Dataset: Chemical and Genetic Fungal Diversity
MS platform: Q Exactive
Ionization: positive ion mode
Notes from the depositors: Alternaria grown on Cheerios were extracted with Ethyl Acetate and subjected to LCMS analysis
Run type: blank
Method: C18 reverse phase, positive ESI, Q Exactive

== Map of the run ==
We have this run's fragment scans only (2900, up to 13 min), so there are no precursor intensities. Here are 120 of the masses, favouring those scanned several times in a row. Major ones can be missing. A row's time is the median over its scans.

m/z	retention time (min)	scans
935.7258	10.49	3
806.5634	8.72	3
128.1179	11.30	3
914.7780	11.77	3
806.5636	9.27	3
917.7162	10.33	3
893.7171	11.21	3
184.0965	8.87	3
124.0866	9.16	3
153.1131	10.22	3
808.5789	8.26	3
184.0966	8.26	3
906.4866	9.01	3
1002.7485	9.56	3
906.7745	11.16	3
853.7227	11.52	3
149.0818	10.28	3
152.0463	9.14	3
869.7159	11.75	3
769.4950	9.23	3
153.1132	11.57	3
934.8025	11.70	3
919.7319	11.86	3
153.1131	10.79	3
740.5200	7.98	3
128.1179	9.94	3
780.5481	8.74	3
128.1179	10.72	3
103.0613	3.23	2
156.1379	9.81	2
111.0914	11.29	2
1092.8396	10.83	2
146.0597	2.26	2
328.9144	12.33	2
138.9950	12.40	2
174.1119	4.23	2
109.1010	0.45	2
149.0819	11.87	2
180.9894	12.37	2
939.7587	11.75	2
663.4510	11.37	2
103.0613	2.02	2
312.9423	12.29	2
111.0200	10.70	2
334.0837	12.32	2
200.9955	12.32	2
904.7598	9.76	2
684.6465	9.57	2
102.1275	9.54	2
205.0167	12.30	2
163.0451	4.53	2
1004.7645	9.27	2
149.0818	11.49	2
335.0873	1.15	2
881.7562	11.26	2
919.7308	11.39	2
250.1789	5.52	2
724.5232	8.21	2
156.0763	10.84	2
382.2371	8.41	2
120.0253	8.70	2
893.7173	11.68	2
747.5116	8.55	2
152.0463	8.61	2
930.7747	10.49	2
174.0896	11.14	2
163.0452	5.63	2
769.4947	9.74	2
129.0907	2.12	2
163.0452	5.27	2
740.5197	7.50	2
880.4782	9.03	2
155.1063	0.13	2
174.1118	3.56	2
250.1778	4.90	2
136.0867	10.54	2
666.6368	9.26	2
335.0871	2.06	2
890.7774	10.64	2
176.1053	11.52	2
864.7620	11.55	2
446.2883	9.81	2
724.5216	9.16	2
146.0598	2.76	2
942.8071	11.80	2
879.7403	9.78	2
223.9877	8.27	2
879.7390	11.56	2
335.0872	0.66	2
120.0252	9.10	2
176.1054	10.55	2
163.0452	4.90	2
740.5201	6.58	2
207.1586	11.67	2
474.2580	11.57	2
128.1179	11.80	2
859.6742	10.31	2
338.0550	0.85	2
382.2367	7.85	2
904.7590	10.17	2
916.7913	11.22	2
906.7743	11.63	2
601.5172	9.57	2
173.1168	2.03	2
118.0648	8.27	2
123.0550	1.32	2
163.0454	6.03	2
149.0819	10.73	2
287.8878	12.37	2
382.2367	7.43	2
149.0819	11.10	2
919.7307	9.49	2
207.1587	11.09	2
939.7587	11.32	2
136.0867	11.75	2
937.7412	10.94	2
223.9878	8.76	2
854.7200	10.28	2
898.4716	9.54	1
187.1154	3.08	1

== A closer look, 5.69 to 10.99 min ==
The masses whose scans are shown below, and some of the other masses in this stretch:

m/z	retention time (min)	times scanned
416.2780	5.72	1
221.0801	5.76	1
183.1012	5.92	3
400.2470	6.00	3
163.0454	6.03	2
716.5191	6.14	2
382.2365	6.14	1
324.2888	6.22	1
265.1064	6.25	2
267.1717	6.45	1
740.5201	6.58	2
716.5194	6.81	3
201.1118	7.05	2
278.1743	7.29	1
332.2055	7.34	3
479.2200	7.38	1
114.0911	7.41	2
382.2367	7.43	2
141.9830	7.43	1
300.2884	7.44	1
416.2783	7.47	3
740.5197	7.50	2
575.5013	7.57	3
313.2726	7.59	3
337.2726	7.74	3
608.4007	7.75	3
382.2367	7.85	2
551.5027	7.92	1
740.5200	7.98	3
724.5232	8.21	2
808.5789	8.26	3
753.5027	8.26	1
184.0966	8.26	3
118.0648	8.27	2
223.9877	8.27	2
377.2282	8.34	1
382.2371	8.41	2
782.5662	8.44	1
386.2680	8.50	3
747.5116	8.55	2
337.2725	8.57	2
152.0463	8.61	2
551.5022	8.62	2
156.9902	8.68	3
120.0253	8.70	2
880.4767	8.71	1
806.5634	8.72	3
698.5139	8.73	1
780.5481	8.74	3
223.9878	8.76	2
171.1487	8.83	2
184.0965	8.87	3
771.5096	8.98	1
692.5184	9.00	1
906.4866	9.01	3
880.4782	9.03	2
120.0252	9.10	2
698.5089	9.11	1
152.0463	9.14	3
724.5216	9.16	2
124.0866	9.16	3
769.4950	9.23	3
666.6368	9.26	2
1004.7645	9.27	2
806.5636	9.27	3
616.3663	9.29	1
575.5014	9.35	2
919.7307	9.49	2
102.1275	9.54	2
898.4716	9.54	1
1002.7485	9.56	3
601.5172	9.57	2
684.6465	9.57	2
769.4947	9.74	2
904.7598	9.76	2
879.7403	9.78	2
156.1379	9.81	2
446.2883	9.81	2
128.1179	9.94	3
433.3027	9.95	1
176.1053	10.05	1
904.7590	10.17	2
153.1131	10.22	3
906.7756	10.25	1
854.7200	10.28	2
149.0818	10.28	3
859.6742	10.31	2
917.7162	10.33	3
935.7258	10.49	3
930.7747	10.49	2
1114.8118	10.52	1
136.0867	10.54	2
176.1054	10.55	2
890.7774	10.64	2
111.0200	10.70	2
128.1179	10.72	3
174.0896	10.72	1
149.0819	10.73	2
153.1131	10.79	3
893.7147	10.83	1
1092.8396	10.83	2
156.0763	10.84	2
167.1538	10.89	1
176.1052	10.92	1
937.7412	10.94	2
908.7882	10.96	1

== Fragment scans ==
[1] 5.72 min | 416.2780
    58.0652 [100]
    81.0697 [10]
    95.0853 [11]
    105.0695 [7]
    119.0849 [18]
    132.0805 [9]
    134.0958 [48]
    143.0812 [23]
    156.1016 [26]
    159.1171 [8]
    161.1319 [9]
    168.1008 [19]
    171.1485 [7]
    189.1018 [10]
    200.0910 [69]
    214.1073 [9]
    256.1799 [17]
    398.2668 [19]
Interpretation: Ion C25H38NO4+, likely [M+H]+ of C25H37NO4; structure open. (p = 0.94).
Chance of each structure for C25H37NO4 [M+H]+: CC1CC(C)C2C(C=CC(C3(C)OC3C)C2C(=O)C2=C(O)C(C(C)C)N(C)C2=O)C1, p=0.27; none of these, p=0.73
Peak assignments: 58.0652 C3H8N+; 81.0697 C6H9+; 95.0853 C7H11+; 105.0695 C8H9+; 119.0849 C9H11+; 132.0805 C9H10N+; 134.0958 C9H12N+; 156.1016 C8H14NO2+; 159.1171 C12H15+; 161.1319 C12H17+; 168.1008 C9H14NO2+; 200.0910 C9H14NO4+; 214.1073 C10H16NO4+; 398.2668 C25H36NO3+ (H2O lost)

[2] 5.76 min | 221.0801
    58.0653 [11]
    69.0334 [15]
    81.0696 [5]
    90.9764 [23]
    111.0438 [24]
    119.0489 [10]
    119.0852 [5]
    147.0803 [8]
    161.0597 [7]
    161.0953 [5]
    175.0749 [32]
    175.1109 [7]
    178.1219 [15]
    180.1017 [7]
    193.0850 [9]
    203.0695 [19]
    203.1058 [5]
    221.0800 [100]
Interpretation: Composition C12H13O4+; not identified further. (p = 1.00).
Peak assignments: 69.0334 C4H5O+; 81.0696 C6H9+; 111.0438 C6H7O2+; 119.0489 C8H7O+; 119.0852 C9H11+; 147.0803 C10H11O+ (C2H2O3 lost); 161.0597 C10H9O2+ (C2H4O2 lost); 175.0749 C11H11O2+ (CH2O2 lost); 193.0850 C11H13O3+ (CO lost); 203.0695 C12H11O3+ (H2O lost); 221.0800 C12H13O4+ precursor

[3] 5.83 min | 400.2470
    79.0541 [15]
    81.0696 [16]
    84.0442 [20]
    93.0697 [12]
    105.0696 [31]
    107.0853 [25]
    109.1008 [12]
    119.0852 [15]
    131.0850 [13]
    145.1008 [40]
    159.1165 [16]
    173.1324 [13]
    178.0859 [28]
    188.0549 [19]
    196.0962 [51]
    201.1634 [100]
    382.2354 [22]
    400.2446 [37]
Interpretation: Neutral formula C24H33NO4 ([M+H]+); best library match Altersetin, SMILES CC=CC=CC1C=CC2CC(C)CCC2C1(C)C(O)=C1C(=O)C(C(C)O)N=C1O. The isomer CC=CC=CC1C=CC2CC(C)CCC2C1(C)C(=O)c1c(O)[nH]c(C(C)O)c1O fits about as well. Class: Pyrrolines.
Peak assignments: 79.0541 C6H7+; 81.0696 C6H9+; 84.0442 C4H6NO+; 93.0697 C7H9+; 105.0696 C8H9+; 107.0853 C8H11+; 109.1008 C8H13+; 119.0852 C9H11+; 131.0850 C10H11+; 145.1008 C11H13+; 159.1165 C12H15+; 173.1324 C13H17+; 178.0859 C10H12NO2+; 196.0962 C10H14NO3+; 201.1634 C15H21+; 400.2446 C24H34NO4+ precursor

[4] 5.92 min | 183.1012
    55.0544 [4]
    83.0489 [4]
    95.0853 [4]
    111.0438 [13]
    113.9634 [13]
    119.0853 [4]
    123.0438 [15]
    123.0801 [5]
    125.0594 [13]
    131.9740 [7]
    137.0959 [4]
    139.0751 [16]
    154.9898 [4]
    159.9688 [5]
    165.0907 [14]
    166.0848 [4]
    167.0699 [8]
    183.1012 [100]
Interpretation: Composition C10H15O3+; not identified further. (p = 1.00).
Peak assignments: 55.0544 C4H7+; 83.0489 C5H7O+; 95.0853 C7H11+ (C3H4O3 lost); 111.0438 C6H7O2+ (C4H8O lost); 119.0853 C9H11+ (CH2O2 + H2O lost); 123.0438 C7H7O2+ (C3H8O lost); 123.0801 C8H11O+ (C2H4O2 lost); 125.0594 C7H9O2+ (C3H6O lost); 137.0959 C9H13O+ (CH2O2 lost); 139.0751 C8H11O2+ (C2H4O lost); 165.0907 C10H13O2+ (H2O lost); 167.0699 C9H11O3+ (CH4 lost); 183.1012 C10H15O3+ precursor

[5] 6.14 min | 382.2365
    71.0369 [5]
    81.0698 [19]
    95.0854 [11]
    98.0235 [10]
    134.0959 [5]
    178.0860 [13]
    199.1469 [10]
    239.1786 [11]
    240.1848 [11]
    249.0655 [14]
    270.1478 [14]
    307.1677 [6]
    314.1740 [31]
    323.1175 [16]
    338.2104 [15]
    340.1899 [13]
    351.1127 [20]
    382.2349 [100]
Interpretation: Composition C24H32NO3+; not identified further. (p = 0.91).
Peak assignments: 81.0698 C6H9+; 95.0854 C7H11+; 98.0235 C4H4NO2+; 134.0959 C9H12N+; 178.0860 C10H12NO2+; 199.1469 C15H19+; 239.1786 C18H23+; 270.1478 C17H20NO2+; 307.1677 C21H23O2+ (C3H9NO lost); 314.1740 C19H24NO3+ (C5H8 lost); 338.2104 C22H28NO2+ (C2H4O lost); 340.1899 C21H26NO3+ (C3H6 lost); 382.2349 C24H32NO3+ precursor

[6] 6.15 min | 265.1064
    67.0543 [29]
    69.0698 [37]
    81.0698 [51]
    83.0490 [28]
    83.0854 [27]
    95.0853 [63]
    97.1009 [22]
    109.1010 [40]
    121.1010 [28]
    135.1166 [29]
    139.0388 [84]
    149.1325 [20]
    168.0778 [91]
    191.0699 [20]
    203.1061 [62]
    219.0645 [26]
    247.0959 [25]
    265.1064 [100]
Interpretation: Composition C14H17O5+; not identified further. (p = 0.99).
Peak assignments: 67.0543 C5H7+; 69.0698 C5H9+; 81.0698 C6H9+; 83.0490 C5H7O+; 83.0854 C6H11+; 95.0853 C7H11+; 97.1009 C7H13+; 109.1010 C8H13+; 121.1010 C9H13+; 135.1166 C10H15+; 139.0388 C7H7O3+; 149.1325 C11H17+; 168.0778 C9H12O3+•; 191.0699 C11H11O3+ (C3H6O2 lost); 203.1061 C13H15O2+ (CH2O3 lost); 219.0645 C12H11O4+ (C2H6O lost); 247.0959 C14H15O4+ (H2O lost); 265.1064 C14H17O5+ precursor

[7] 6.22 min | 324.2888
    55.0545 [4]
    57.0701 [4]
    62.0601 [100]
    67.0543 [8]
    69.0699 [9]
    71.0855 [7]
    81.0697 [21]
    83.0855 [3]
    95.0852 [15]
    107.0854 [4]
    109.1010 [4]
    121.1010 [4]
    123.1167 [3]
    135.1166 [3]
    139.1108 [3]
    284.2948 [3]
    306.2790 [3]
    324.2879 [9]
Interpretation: Lipid NAE 18:2 (C20H37NO2, [M+H]+); chains and positions are not fixed. (p = 0.97).
Peak assignments: 57.0701 C4H9+; 62.0601 C2H8NO+; 67.0543 C5H7+; 69.0699 C5H9+; 71.0855 C5H11+; 81.0697 C6H9+; 95.0852 C7H11+; 107.0854 C8H11+; 109.1010 C8H13+; 324.2879 C20H38NO2+ precursor

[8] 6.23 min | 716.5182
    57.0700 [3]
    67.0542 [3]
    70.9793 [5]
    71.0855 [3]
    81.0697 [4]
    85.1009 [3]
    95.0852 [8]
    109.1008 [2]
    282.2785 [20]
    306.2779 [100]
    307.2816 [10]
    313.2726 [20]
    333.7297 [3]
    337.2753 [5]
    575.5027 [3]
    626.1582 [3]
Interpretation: Composition C39H75NO8P+; not identified further. (p = 0.96). Class: Glycerophospholipids.
Peak assignments: 95.0852 C7H11+; 282.2785 C18H36NO+; 306.2779 C20H36NO+; 313.2726 C19H37O3+

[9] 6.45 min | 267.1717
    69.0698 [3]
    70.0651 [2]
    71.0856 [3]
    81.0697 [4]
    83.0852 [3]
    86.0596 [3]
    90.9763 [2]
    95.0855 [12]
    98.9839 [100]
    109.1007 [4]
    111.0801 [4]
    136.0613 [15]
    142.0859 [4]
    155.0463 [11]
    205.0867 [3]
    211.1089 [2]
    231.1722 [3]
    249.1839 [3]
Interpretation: Ion C12H28O4P+, likely [M+H]+ of C12H27O4P; structure open. (p = 0.91). Class: Organic phosphoric acids and derivatives.
Peak assignments: 81.0697 C6H9+; 95.0855 C7H11+; 98.9839 H4O4P+; 155.0463 C4H12O4P+

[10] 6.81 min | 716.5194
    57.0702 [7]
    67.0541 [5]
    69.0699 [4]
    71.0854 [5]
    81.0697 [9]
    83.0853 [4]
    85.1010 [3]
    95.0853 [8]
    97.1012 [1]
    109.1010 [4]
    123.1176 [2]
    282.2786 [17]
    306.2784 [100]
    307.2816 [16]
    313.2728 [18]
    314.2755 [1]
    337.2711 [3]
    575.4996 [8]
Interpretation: Lipid PE 34:2 (C39H74NO8P, [M+H]+); chains and positions are not fixed. (p = 0.93).
Peak assignments: 57.0702 C4H9+; 67.0541 C5H7+; 69.0699 C5H9+; 71.0854 C5H11+; 81.0697 C6H9+; 95.0853 C7H11+; 109.1010 C8H13+; 282.2786 C18H36NO+; 306.2784 C20H36NO+; 313.2728 C19H37O3+

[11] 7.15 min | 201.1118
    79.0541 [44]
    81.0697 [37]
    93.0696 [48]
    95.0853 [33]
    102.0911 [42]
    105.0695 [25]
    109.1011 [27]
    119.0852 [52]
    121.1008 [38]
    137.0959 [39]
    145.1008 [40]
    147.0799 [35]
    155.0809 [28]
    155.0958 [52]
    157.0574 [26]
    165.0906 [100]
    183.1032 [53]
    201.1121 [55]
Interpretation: Ion C10H17O4+, likely [M+H]+ of C10H16O4; structure open. (p = 0.93).
Peak assignments: 79.0541 C6H7+; 81.0697 C6H9+; 93.0696 C7H9+; 95.0853 C7H11+; 105.0695 C8H9+; 109.1011 C8H13+ (C2H4O4 lost); 119.0852 C9H11+; 121.1008 C9H13+ (CH4O4 lost); 137.0959 C9H13O+ (CH2O2 + H2O lost); 147.0799 C10H11O+ (3 H2O lost); 165.0906 C10H13O2+ (2 H2O lost); 201.1121 C10H17O4+ precursor

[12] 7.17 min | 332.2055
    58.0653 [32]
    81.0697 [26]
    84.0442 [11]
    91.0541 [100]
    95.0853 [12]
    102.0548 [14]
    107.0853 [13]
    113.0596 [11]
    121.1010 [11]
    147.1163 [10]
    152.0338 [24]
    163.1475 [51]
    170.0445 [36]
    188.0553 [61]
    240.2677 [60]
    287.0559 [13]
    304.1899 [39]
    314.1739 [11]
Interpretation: Best ion formula, uncertain: C16H30NO6+. A better scan would help confirm this. (p = 0.66).
Peak assignments: 58.0653 C3H8N+; 81.0697 C6H9+; 84.0442 C4H6NO+; 91.0541 C7H7+; 95.0853 C7H11+; 102.0548 C4H8NO2+; 107.0853 C8H11+; 113.0596 C6H9O2+; 121.1010 C9H13+; 147.1163 C11H15+; 152.0338 C7H6NO3+; 163.1475 C12H19+; 170.0445 C7H8NO4+; 188.0553 C7H10NO5+

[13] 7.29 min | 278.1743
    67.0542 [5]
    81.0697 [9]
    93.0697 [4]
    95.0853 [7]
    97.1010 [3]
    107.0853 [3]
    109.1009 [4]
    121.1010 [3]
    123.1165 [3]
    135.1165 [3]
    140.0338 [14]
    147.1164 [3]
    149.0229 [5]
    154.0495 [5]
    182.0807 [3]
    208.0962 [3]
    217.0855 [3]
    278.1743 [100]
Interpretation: Ion C16H24NO3+, likely [M+H]+ of C16H23NO3; structure open. (p = 0.99).
Chance of each structure for C16H23NO3 [M+H]+: Cordypyridone B, C=CC1(C)CC(C)CC(C)C1c1c(O)ccn(O)c1=O, p=0.18; CC1CC(C)C2c3c(ccn(O)c3=O)OC(C)C2(C)C1, p=0.08; Asperpyridone A, COn1ccc2c(c1=O)C1C(C)CC(C)CC1C(C)O2, p=0.04; Hypocrellutin A, CC1CC(C)C2c3c(ccn(O)c3=O)OC(C)(C1)C2C, p=0.04; Methyl pyridoxatin, C=CC1CC(C)CC(C)C1c1c(O)ccn(OC)c1=O, p=0.03; none of these, p=0.63
Peak assignments: 67.0542 C5H7+; 81.0697 C6H9+; 93.0697 C7H9+; 95.0853 C7H11+; 97.1010 C7H13+; 107.0853 C8H11+; 109.1009 C8H13+; 121.1010 C9H13+; 123.1165 C9H15+; 135.1165 C10H15+; 140.0338 C6H6NO3+; 147.1164 C11H15+; 149.0229 C8H5O3+; 154.0495 C7H8NO3+; 182.0807 C9H12NO3+ (C7H12 lost); 208.0962 C11H14NO3+ (C5H10 lost); 278.1743 C16H24NO3+ precursor

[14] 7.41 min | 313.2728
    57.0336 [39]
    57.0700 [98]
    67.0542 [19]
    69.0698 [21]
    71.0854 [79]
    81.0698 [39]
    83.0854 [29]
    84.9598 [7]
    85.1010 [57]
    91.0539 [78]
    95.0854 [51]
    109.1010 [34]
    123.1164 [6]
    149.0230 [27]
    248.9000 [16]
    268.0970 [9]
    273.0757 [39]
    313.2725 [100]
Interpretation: Composition C19H37O3+; not identified further. (p = 1.00).
Peak assignments: 57.0336 C3H5O+; 57.0700 C4H9+; 67.0542 C5H7+; 69.0698 C5H9+; 71.0854 C5H11+; 81.0698 C6H9+; 83.0854 C6H11+; 85.1010 C6H13+; 91.0539 C7H7+; 95.0854 C7H11+; 109.1010 C8H13+; 123.1164 C9H15+; 313.2725 C19H37O3+ precursor

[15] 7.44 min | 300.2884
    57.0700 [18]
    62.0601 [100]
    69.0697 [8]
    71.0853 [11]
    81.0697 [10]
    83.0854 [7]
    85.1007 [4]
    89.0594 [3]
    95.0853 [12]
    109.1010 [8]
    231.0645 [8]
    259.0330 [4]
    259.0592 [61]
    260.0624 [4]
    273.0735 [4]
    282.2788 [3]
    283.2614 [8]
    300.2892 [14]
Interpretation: NAE 16:0, C18H37NO2, [M+H]+; N-acylethanolamine by its class-specific fragments. Branching and the place of the chain on the backbone are not determined.
Peak assignments: 57.0700 C4H9+; 62.0601 C2H8NO+; 69.0697 C5H9+; 71.0853 C5H11+; 81.0697 C6H9+; 83.0854 C6H11+; 95.0853 C7H11+; 109.1010 C8H13+; 300.2892 C18H38NO2+ precursor

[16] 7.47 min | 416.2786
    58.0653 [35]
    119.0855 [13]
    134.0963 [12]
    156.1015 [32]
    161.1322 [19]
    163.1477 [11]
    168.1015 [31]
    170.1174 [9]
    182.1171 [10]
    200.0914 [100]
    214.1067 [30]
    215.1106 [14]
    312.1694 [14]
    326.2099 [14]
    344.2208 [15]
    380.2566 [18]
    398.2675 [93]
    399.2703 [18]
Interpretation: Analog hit: a known compound | CCC(C)c1c(O)c(C(=O)C2C3C(C)CC(C)CC3C=CC2C2(C)OC2C)c(O)n1C | [M+H]+ | delta -14.0157 | -CH2. Formula C25H37NO4, [M+H]+. Most simply one CH2 fewer (demethylated form or lower homolog), position undetermined. Treat the relationship as a lead only.
Peak assignments: 119.0855 C9H11+; 156.1015 C8H14NO2+; 161.1322 C12H17+; 163.1477 C12H19+; 168.1015 C9H14NO2+; 170.1174 C9H16NO2+; 182.1171 C10H16NO2+; 200.0914 C9H14NO4+; 214.1067 C10H16NO4+; 326.2099 C21H28NO2+ (C4H10O2 lost); 344.2208 C21H30NO3+ (C4H8O lost); 380.2566 C25H34NO2+ (2 H2O lost); 398.2675 C25H36NO3+ (H2O lost)

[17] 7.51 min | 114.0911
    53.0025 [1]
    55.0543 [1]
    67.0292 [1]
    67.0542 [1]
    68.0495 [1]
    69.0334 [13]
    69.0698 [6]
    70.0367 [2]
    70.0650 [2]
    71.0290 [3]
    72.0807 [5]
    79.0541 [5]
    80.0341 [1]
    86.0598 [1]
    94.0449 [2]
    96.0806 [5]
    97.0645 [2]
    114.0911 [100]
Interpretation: Composition C6H12NO+; not identified further. (p = 1.00).
Peak assignments: 53.0025 C3HO+; 55.0543 C4H7+ (C2H5NO lost); 67.0542 C5H7+ (CH5NO lost); 68.0495 C4H6N+ (C2H6O lost); 69.0334 C4H5O+ (C2H7N lost); 69.0698 C5H9+ (CH3NO lost); 70.0650 C4H8N+ (C2H4O lost); 72.0807 C4H10N+ (C2H2O lost); 79.0541 C6H7+ (H2O + NH3 lost); 86.0598 C4H8NO+ (C2H4 lost); 96.0806 C6H10N+ (H2O lost); 97.0645 C6H9O+ (NH3 lost); 114.0911 C6H12NO+ precursor

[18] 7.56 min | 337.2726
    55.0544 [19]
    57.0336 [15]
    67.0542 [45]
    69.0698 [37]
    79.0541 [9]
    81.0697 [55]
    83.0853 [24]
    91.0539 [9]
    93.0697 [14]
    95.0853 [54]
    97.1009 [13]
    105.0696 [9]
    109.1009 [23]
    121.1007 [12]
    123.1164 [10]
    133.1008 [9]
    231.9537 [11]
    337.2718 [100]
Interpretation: Composition C21H37O3+; not identified further. (p = 1.00).
Peak assignments: 55.0544 C4H7+; 57.0336 C3H5O+; 67.0542 C5H7+; 69.0698 C5H9+; 79.0541 C6H7+; 81.0697 C6H9+; 83.0853 C6H11+; 91.0539 C7H7+; 93.0697 C7H9+; 95.0853 C7H11+; 97.1009 C7H13+; 105.0696 C8H9+; 109.1009 C8H13+; 121.1007 C9H13+; 123.1164 C9H15+; 133.1008 C10H13+; 337.2718 C21H37O3+ precursor

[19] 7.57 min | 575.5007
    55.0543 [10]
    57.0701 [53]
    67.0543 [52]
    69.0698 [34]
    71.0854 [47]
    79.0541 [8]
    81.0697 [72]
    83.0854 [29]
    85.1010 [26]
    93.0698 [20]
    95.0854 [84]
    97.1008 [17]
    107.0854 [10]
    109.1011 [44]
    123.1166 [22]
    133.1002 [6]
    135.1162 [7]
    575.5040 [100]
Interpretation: Ion C37H67O4+, likely [M+H-H2O]+ of C37H68O5; structure open. (p = 0.93). Class: Glycerolipids.
Peak assignments: 55.0543 C4H7+; 57.0701 C4H9+; 67.0543 C5H7+; 69.0698 C5H9+; 71.0854 C5H11+; 79.0541 C6H7+; 81.0697 C6H9+; 83.0854 C6H11+; 85.1010 C6H13+; 93.0698 C7H9+; 95.0854 C7H11+; 97.1008 C7H13+; 107.0854 C8H11+; 109.1011 C8H13+; 123.1166 C9H15+; 133.1002 C10H13+; 135.1162 C10H15+; 575.5040 C37H67O4+ precursor

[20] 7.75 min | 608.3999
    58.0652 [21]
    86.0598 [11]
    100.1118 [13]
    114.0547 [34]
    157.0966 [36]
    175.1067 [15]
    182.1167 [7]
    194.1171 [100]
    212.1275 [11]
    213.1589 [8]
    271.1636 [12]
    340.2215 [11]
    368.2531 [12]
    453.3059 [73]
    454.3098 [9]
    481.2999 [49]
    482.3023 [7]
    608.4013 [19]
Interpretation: Ion C31H54N5O7+, likely [M+H]+ of C31H53N5O7; structure open. (p = 1.00). Class: Peptidomimetics.
Chance of each structure for C31H53N5O7 [M+H]+: CCC(C)C1NC(=O)C2CCCN2C(=O)C(C(C)CC)OC(=O)CCNC(=O)C(C)N(C)C(=O)C(C(C)CC)N(C)C1=O, p=0.07; CCC(C)C1N=C(O)C2CCCN2C(=O)C(CC(C)C)OC(=O)CCN=C(O)C(C)N(C)C(=O)C(C(C)CC)N(C)C1=O, p=0.06; none of these, p=0.87
Peak assignments: 58.0652 C3H8N+; 86.0598 C4H8NO+; 100.1118 C6H14N+; 114.0547 C5H8NO2+; 157.0966 C7H13N2O2+; 175.1067 C7H15N2O3+; 182.1167 C10H16NO2+; 194.1171 C11H16NO2+; 212.1275 C11H18NO3+; 213.1589 C11H21N2O2+; 340.2215 C17H30N3O4+; 368.2531 C19H34N3O4+; 453.3059 C23H41N4O5+; 481.2999 C24H41N4O6+; 608.4013 C31H54N5O7+ precursor

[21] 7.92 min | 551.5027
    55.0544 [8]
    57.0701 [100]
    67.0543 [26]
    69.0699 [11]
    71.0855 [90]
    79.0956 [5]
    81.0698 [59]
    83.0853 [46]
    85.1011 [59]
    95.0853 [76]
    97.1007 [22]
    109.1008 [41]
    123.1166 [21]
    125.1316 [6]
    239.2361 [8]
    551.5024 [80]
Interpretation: Composition C35H67O4+; not identified further. (p = 1.00). Class: Glycerolipids.
Peak assignments: 55.0544 C4H7+; 57.0701 C4H9+; 67.0543 C5H7+; 69.0699 C5H9+; 71.0855 C5H11+; 81.0698 C6H9+; 83.0853 C6H11+; 85.1011 C6H13+; 95.0853 C7H11+; 97.1007 C7H13+; 109.1008 C8H13+; 123.1166 C9H15+; 125.1316 C9H17+; 239.2361 C16H31O+; 551.5024 C35H67O4+ precursor

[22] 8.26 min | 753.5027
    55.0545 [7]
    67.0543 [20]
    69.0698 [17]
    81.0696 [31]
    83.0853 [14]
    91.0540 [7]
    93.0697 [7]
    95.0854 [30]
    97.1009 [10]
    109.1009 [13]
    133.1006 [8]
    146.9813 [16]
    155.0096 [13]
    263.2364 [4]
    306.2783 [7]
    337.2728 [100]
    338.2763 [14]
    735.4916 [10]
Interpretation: Mass differences fit H2O to 735.4916. Small ions: 133.1006 C10H13+, 109.1009 C8H13+, 97.1009 C7H13+, 95.0854 C7H11+, 93.0697 C7H9+, 91.0540 C7H7+, 83.0853 C6H11+, 81.0696 C6H9+, 69.0698 C5H9+, 67.0543 C5H7+, 55.0545 C4H7+.

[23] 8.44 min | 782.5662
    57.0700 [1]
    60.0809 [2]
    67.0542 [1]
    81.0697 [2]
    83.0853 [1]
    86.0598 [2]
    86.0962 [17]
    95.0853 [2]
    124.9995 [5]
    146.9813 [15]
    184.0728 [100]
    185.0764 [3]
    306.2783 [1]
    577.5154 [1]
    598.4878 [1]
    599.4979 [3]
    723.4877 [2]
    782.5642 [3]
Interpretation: Composition C42H82NNaO8P+; not identified further. (p = 0.95). Class: Glycerophospholipids.
Peak assignments: 86.0962 C5H12N+; 146.9813 C2H5NaO4P+; 782.5642 C42H82NNaO8P+ precursor

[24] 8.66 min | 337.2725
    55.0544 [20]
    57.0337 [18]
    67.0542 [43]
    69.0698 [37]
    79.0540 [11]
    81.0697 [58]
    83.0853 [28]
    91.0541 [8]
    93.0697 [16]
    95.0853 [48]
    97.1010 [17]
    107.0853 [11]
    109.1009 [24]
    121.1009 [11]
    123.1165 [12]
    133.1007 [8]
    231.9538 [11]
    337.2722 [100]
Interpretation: Probably MG 18:2, C21H38O4, as [M+H-H2O]+. (p = 0.70).
Peak assignments: 55.0544 C4H7+; 57.0337 C3H5O+; 67.0542 C5H7+; 69.0698 C5H9+; 79.0540 C6H7+; 81.0697 C6H9+; 83.0853 C6H11+; 91.0541 C7H7+; 93.0697 C7H9+; 95.0853 C7H11+; 97.1010 C7H13+; 107.0853 C8H11+; 109.1009 C8H13+; 121.1009 C9H13+; 123.1165 C9H15+; 133.1007 C10H13+; 337.2722 C21H37O3+ precursor

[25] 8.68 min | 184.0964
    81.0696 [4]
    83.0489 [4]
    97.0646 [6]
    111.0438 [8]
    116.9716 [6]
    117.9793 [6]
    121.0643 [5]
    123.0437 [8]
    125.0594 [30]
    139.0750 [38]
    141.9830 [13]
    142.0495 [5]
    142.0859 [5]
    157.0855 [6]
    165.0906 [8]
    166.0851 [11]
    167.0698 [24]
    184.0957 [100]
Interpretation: Composition C9H14NO3+; not identified further. (p = 0.99).
Peak assignments: 81.0696 C6H9+; 83.0489 C5H7O+; 97.0646 C6H9O+ (C3H5NO2 lost); 111.0438 C6H7O2+ (C3H7NO lost); 121.0643 C8H9O+ (CH5NO2 lost); 123.0437 C7H7O2+ (C2H7NO lost); 125.0594 C7H9O2+ (C2H5NO lost); 139.0750 C8H11O2+ (CH3NO lost); 142.0495 C6H8NO3+ (C3H6 lost); 142.0859 C7H12NO2+ (C2H2O lost); 157.0855 C8H13O3+ (HCN lost); 166.0851 C9H12NO2+ (H2O lost); 167.0698 C9H11O3+ (NH3 lost); 184.0957 C9H14NO3+ precursor

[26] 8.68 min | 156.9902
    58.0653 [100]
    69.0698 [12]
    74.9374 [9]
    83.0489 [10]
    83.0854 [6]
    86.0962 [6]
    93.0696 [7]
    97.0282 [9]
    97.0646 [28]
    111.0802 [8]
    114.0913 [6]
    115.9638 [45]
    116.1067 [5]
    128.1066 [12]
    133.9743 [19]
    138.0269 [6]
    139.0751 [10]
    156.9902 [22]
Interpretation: Unknown.

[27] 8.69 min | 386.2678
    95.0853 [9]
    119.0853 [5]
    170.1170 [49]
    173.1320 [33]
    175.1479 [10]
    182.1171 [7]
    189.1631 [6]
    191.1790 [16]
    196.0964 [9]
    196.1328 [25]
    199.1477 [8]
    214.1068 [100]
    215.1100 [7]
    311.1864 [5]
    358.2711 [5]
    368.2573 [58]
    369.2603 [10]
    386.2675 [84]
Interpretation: Ion C24H36NO3+, likely [M+H]+ of C24H35NO3; structure open. (p = 0.92).
Peak assignments: 95.0853 C7H11+; 119.0853 C9H11+; 170.1170 C9H16NO2+; 173.1320 C13H17+; 175.1479 C13H19+; 182.1171 C10H16NO2+; 189.1631 C14H21+; 191.1790 C14H23+; 196.0964 C10H14NO3+; 196.1328 C11H18NO2+; 199.1477 C15H19+; 368.2573 C24H34NO2+ (H2O lost); 386.2675 C24H36NO3+ precursor

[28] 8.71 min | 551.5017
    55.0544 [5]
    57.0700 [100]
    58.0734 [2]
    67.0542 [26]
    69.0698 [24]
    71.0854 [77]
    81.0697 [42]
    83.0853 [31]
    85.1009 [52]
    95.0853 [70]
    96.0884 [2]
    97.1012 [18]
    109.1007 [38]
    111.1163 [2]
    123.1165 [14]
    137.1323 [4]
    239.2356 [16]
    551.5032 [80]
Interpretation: Best ion formula, uncertain: C35H67O4+.
Peak assignments: 55.0544 C4H7+; 57.0700 C4H9+; 67.0542 C5H7+; 69.0698 C5H9+; 71.0854 C5H11+; 81.0697 C6H9+; 83.0853 C6H11+; 85.1009 C6H13+; 95.0853 C7H11+; 97.1012 C7H13+; 109.1007 C8H13+; 123.1165 C9H15+; 137.1323 C10H17+; 239.2356 C16H31O+; 551.5032 C35H67O4+ precursor

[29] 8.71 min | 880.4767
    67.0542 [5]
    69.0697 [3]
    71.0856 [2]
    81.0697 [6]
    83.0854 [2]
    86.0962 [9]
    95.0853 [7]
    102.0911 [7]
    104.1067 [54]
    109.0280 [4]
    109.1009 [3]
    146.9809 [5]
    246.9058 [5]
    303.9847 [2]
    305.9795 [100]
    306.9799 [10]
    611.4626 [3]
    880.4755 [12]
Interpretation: Best ion formula, uncertain: C42H72NO18+. The selected precursor is its M+2 isotope peak.

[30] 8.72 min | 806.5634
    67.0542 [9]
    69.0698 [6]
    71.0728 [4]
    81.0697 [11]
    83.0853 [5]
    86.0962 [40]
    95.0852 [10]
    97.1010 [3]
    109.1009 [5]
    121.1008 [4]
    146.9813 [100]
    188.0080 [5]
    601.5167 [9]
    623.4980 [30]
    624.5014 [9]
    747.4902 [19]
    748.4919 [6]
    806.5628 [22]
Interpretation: Ion C44H82NNaO8P+, likely [M+Na]+ of C44H82NO8P; structure open. (p = 0.84). Class: Glycerophospholipids.
Peak assignments: 67.0542 C5H7+; 69.0698 C5H9+; 81.0697 C6H9+; 83.0853 C6H11+; 86.0962 C5H12N+; 95.0852 C7H11+; 109.1009 C8H13+; 146.9813 C2H5NaO4P+; 188.0080 C4H8NNaO4P+; 747.4902 C41H73NaO8P+ (C3H9N lost); 806.5628 C44H82NNaO8P+ precursor

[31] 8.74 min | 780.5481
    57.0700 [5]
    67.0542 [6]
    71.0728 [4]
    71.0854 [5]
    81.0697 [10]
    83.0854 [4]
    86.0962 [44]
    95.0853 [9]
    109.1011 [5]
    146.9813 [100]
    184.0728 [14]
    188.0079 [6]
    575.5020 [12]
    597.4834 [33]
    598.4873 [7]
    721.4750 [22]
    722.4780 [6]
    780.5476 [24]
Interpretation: Ion C42H80NNaO8P+, likely [M+Na]+ of C42H80NO8P; structure open. (p = 0.89). Class: Glycerophospholipids.
Peak assignments: 57.0700 C4H9+; 67.0542 C5H7+; 71.0854 C5H11+; 81.0697 C6H9+; 83.0854 C6H11+; 86.0962 C5H12N+; 95.0853 C7H11+; 109.1011 C8H13+; 146.9813 C2H5NaO4P+; 188.0079 C4H8NNaO4P+; 575.5020 C37H67O4+; 721.4750 C39H71NaO8P+ (C3H9N lost); 780.5476 C42H80NNaO8P+ precursor

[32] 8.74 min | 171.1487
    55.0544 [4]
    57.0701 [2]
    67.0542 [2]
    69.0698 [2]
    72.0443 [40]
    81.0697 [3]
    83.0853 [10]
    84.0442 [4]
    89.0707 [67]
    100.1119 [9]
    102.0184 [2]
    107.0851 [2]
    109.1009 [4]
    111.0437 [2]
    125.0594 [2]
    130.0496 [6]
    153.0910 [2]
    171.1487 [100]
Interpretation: Tentatively 3-Cyclohexyl-1,1-dimethylurea, CN(C)C(=O)NC1CCCCC1 (C9H18N2O, [M+H]+). (p = 0.64).
Chance of each structure for C9H18N2O [M+H]+: 3-Cyclohexyl-1,1-dimethylurea, CN(C)C(=O)NC1CCCCC1, p=0.64; none of these, p=0.36
Peak assignments: 55.0544 C4H7+; 72.0443 C3H6NO+ (C6H13N lost); 83.0853 C6H11+ (C3H8N2O lost); 84.0442 C4H6NO+ (C5H13N lost); 89.0707 C3H9N2O+ (C6H10 lost); 100.1119 C6H14N+ (C3H5NO lost); 109.1009 C8H13+ (CH6N2O lost); 171.1487 C9H19N2O+ precursor

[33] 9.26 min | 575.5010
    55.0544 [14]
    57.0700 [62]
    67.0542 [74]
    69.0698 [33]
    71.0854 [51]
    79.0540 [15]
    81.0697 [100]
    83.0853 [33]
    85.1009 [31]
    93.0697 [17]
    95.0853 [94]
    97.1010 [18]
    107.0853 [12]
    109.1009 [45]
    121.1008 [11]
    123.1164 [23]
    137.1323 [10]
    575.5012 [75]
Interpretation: Composition C37H67O4+; not identified further. (p = 1.00). Class: Glycerolipids.
Peak assignments: 55.0544 C4H7+; 57.0700 C4H9+; 67.0542 C5H7+; 69.0698 C5H9+; 71.0854 C5H11+; 79.0540 C6H7+; 81.0697 C6H9+; 83.0853 C6H11+; 85.1009 C6H13+; 93.0697 C7H9+; 95.0853 C7H11+; 97.1010 C7H13+; 107.0853 C8H11+; 109.1009 C8H13+; 121.1008 C9H13+; 123.1164 C9H15+; 137.1323 C10H17+; 575.5012 C37H67O4+ precursor

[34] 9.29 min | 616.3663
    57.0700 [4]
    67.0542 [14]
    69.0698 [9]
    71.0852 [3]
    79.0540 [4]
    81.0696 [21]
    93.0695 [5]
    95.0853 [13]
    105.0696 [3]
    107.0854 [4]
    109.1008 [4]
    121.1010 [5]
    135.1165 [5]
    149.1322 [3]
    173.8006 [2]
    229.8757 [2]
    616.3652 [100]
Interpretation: Ion C30H51N5NaO7+, likely [M+Na]+ of C30H51N5O7; structure open. (p = 0.93). Class: Peptidomimetics. Another ion of the same compound would help confirm this.
Peak assignments: 57.0700 C4H9+; 67.0542 C5H7+; 69.0698 C5H9+; 71.0852 C5H11+; 79.0540 C6H7+; 81.0696 C6H9+; 93.0695 C7H9+; 95.0853 C7H11+; 105.0696 C8H9+; 107.0854 C8H11+; 109.1008 C8H13+; 121.1010 C9H13+; 135.1165 C10H15+; 149.1322 C11H17+; 616.3652 C30H51N5NaO7+ precursor

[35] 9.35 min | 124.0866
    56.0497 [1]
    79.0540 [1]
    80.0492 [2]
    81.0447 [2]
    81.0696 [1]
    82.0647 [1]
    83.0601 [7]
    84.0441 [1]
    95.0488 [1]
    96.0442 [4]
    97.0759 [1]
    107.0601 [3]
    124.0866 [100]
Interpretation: Composition C6H10N3+; not identified further. (p = 1.00). Class: Diazines.
Peak assignments: 56.0497 C3H6N+ (C3H4N2 lost); 80.0492 C5H6N+ (CH4N2 lost); 81.0447 C4H5N2+ (C2H5N lost); 82.0647 C5H8N+ (CH2N2 lost); 83.0601 C4H7N2+ (C2H3N lost); 97.0759 C5H9N2+ (HCN lost); 107.0601 C6H7N2+ (NH3 lost); 124.0866 C6H10N3+ precursor

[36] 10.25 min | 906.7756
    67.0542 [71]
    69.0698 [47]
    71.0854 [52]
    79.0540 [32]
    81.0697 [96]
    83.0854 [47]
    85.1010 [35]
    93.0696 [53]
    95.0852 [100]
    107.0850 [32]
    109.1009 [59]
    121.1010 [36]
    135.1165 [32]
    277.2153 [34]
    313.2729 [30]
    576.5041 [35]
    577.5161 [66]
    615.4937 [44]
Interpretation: Best ion formula, uncertain: C55H104NO8+.
Peak assignments: 67.0542 C5H7+; 69.0698 C5H9+; 71.0854 C5H11+; 79.0540 C6H7+; 81.0697 C6H9+; 83.0854 C6H11+; 85.1010 C6H13+; 93.0696 C7H9+; 95.0852 C7H11+; 107.0850 C8H11+; 109.1009 C8H13+; 121.1010 C9H13+; 135.1165 C10H15+; 277.2153 C18H29O2+; 313.2729 C19H37O3+; 577.5161 C37H69O4+

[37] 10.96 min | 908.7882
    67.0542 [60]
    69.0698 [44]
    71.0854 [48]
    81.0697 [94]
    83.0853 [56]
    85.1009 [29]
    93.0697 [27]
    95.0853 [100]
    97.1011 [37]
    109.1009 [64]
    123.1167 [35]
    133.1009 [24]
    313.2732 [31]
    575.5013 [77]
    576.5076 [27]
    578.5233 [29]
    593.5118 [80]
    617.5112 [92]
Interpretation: Best ion formula, uncertain: C55H106NO8+.
Peak assignments: 67.0542 C5H7+; 69.0698 C5H9+; 71.0854 C5H11+; 81.0697 C6H9+; 83.0853 C6H11+; 85.1009 C6H13+; 93.0697 C7H9+; 95.0853 C7H11+; 97.1011 C7H13+; 109.1009 C8H13+; 123.1167 C9H15+; 133.1009 C10H13+; 313.2732 C19H37O3+; 575.5013 C37H67O4+; 593.5118 C37H69O5+

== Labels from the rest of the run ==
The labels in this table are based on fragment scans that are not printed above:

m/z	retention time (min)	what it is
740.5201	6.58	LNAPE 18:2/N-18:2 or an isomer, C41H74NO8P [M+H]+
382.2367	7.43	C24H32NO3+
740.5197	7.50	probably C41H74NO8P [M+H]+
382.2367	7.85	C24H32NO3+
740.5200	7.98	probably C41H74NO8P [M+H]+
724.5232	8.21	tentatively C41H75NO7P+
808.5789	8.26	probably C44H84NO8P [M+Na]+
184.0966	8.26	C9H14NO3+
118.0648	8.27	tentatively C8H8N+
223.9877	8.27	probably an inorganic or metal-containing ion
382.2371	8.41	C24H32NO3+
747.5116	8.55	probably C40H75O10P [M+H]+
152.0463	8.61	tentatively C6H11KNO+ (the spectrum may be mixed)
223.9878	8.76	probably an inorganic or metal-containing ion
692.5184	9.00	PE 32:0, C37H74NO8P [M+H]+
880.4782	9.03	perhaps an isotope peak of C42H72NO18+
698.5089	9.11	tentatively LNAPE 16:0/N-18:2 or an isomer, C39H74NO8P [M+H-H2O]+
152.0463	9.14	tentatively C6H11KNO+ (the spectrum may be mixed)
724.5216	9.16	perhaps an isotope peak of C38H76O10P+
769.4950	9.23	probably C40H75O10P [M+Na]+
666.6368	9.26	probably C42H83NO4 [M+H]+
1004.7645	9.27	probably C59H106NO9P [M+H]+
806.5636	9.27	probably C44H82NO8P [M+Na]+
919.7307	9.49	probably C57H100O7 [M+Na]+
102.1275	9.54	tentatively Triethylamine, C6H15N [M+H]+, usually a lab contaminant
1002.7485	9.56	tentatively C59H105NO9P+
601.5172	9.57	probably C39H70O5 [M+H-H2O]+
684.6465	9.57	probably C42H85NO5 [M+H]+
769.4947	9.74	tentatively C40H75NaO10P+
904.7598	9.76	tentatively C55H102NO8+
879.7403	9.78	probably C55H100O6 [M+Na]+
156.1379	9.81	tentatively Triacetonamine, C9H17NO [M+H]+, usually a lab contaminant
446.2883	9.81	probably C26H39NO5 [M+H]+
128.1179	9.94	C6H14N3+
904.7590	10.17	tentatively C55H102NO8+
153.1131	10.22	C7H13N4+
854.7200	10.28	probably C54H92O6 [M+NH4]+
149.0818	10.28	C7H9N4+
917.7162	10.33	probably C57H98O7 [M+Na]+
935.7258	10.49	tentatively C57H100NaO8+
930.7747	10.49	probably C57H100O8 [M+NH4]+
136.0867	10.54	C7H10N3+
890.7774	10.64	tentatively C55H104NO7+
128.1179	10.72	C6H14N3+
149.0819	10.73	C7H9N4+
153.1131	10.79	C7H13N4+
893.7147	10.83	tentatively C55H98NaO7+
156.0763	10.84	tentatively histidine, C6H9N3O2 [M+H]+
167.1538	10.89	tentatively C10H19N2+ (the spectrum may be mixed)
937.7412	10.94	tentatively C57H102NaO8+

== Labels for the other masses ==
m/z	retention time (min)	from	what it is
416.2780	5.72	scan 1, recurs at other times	probably C25H37NO4 [M+H]+ (perhaps background, or a peak's tail)
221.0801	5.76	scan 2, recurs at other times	C12H13O4+ (perhaps background, or a peak's tail)
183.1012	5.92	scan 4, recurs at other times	C10H15O3+ (perhaps background, or a peak's tail)
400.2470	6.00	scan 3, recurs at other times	putatively Altersetin or an isomer, C24H33NO4 [M+H]+ (perhaps background, or a peak's tail)
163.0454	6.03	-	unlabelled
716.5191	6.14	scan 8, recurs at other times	C39H75NO8P+ (perhaps background, or a peak's tail)
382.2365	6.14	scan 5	C24H32NO3+
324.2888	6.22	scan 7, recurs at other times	NAE 18:2, C20H37NO2 [M+H]+ (perhaps background, or a peak's tail)
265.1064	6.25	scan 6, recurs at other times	C14H17O5+ (perhaps background, or a peak's tail)
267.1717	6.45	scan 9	probably C12H27O4P [M+H]+
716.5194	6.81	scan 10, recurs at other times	PE 34:2, C39H74NO8P [M+H]+ (perhaps background, or a peak's tail)
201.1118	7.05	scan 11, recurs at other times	probably C10H16O4 [M+H]+ (perhaps background, or a peak's tail)
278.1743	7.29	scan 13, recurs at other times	probably C16H23NO3 [M+H]+ (perhaps background, or a peak's tail)
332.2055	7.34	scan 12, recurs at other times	tentatively C16H30NO6+ (perhaps background, or a peak's tail)
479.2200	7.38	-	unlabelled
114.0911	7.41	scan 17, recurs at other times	C6H12NO+ (perhaps background, or a peak's tail)
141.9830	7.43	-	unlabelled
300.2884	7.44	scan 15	NAE 16:0, C18H37NO2 [M+H]+
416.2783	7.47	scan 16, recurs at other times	probably C25H37NO4 [M+H]+ (perhaps background, or a peak's tail)
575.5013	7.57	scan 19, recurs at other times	probably C37H68O5 [M+H-H2O]+ (perhaps background, or a peak's tail)
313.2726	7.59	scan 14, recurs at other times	C19H37O3+ (perhaps background, or a peak's tail)
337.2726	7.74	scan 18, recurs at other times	C21H37O3+ (perhaps background, or a peak's tail)
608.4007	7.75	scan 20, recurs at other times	probably C31H53N5O7 [M+H]+ (perhaps background, or a peak's tail)
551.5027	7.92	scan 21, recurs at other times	C35H67O4+ (perhaps background, or a peak's tail)
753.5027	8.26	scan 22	unlabelled
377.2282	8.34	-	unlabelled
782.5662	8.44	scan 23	C42H82NNaO8P+
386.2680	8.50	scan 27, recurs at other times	probably C24H35NO3 [M+H]+ (perhaps background, or a peak's tail)
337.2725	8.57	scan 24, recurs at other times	likely MG 18:2, C21H38O4 [M+H-H2O]+ (perhaps background, or a peak's tail)
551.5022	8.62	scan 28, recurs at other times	tentatively C35H67O4+ (perhaps background, or a peak's tail)
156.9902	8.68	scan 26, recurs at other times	unlabelled (perhaps background, or a peak's tail)
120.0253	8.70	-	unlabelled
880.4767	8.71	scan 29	perhaps an isotope peak of C42H72NO18+
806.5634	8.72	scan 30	probably C44H82NO8P [M+Na]+
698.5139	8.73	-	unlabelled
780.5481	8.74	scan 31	probably C42H80NO8P [M+Na]+
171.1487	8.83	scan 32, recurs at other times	tentatively 3-Cyclohexyl-1,1-dimethylurea, C9H18N2O [M+H]+ (perhaps background, or a peak's tail)
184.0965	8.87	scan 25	C9H14NO3+
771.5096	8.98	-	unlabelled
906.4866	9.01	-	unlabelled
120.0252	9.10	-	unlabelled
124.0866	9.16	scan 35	C6H10N3+
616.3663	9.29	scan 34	probably C30H51N5O7 [M+Na]+
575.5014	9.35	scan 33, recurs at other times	C37H67O4+ (perhaps background, or a peak's tail)
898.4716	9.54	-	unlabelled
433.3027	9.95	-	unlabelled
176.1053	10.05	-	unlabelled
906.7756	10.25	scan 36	tentatively C55H104NO8+
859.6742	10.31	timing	probably [M+Na]+ of the molecule that gives 854.7200 (C54H92O6)
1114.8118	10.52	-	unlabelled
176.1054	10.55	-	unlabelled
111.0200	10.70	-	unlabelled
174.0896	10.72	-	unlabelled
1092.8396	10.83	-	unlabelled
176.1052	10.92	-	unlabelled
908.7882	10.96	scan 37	tentatively C55H106NO8+

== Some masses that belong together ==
- At 10.28 min, 2 masses probably come from one molecule, C54H92O6: 854.7200 [M+NH4]+ and 859.6742 [M+Na]+.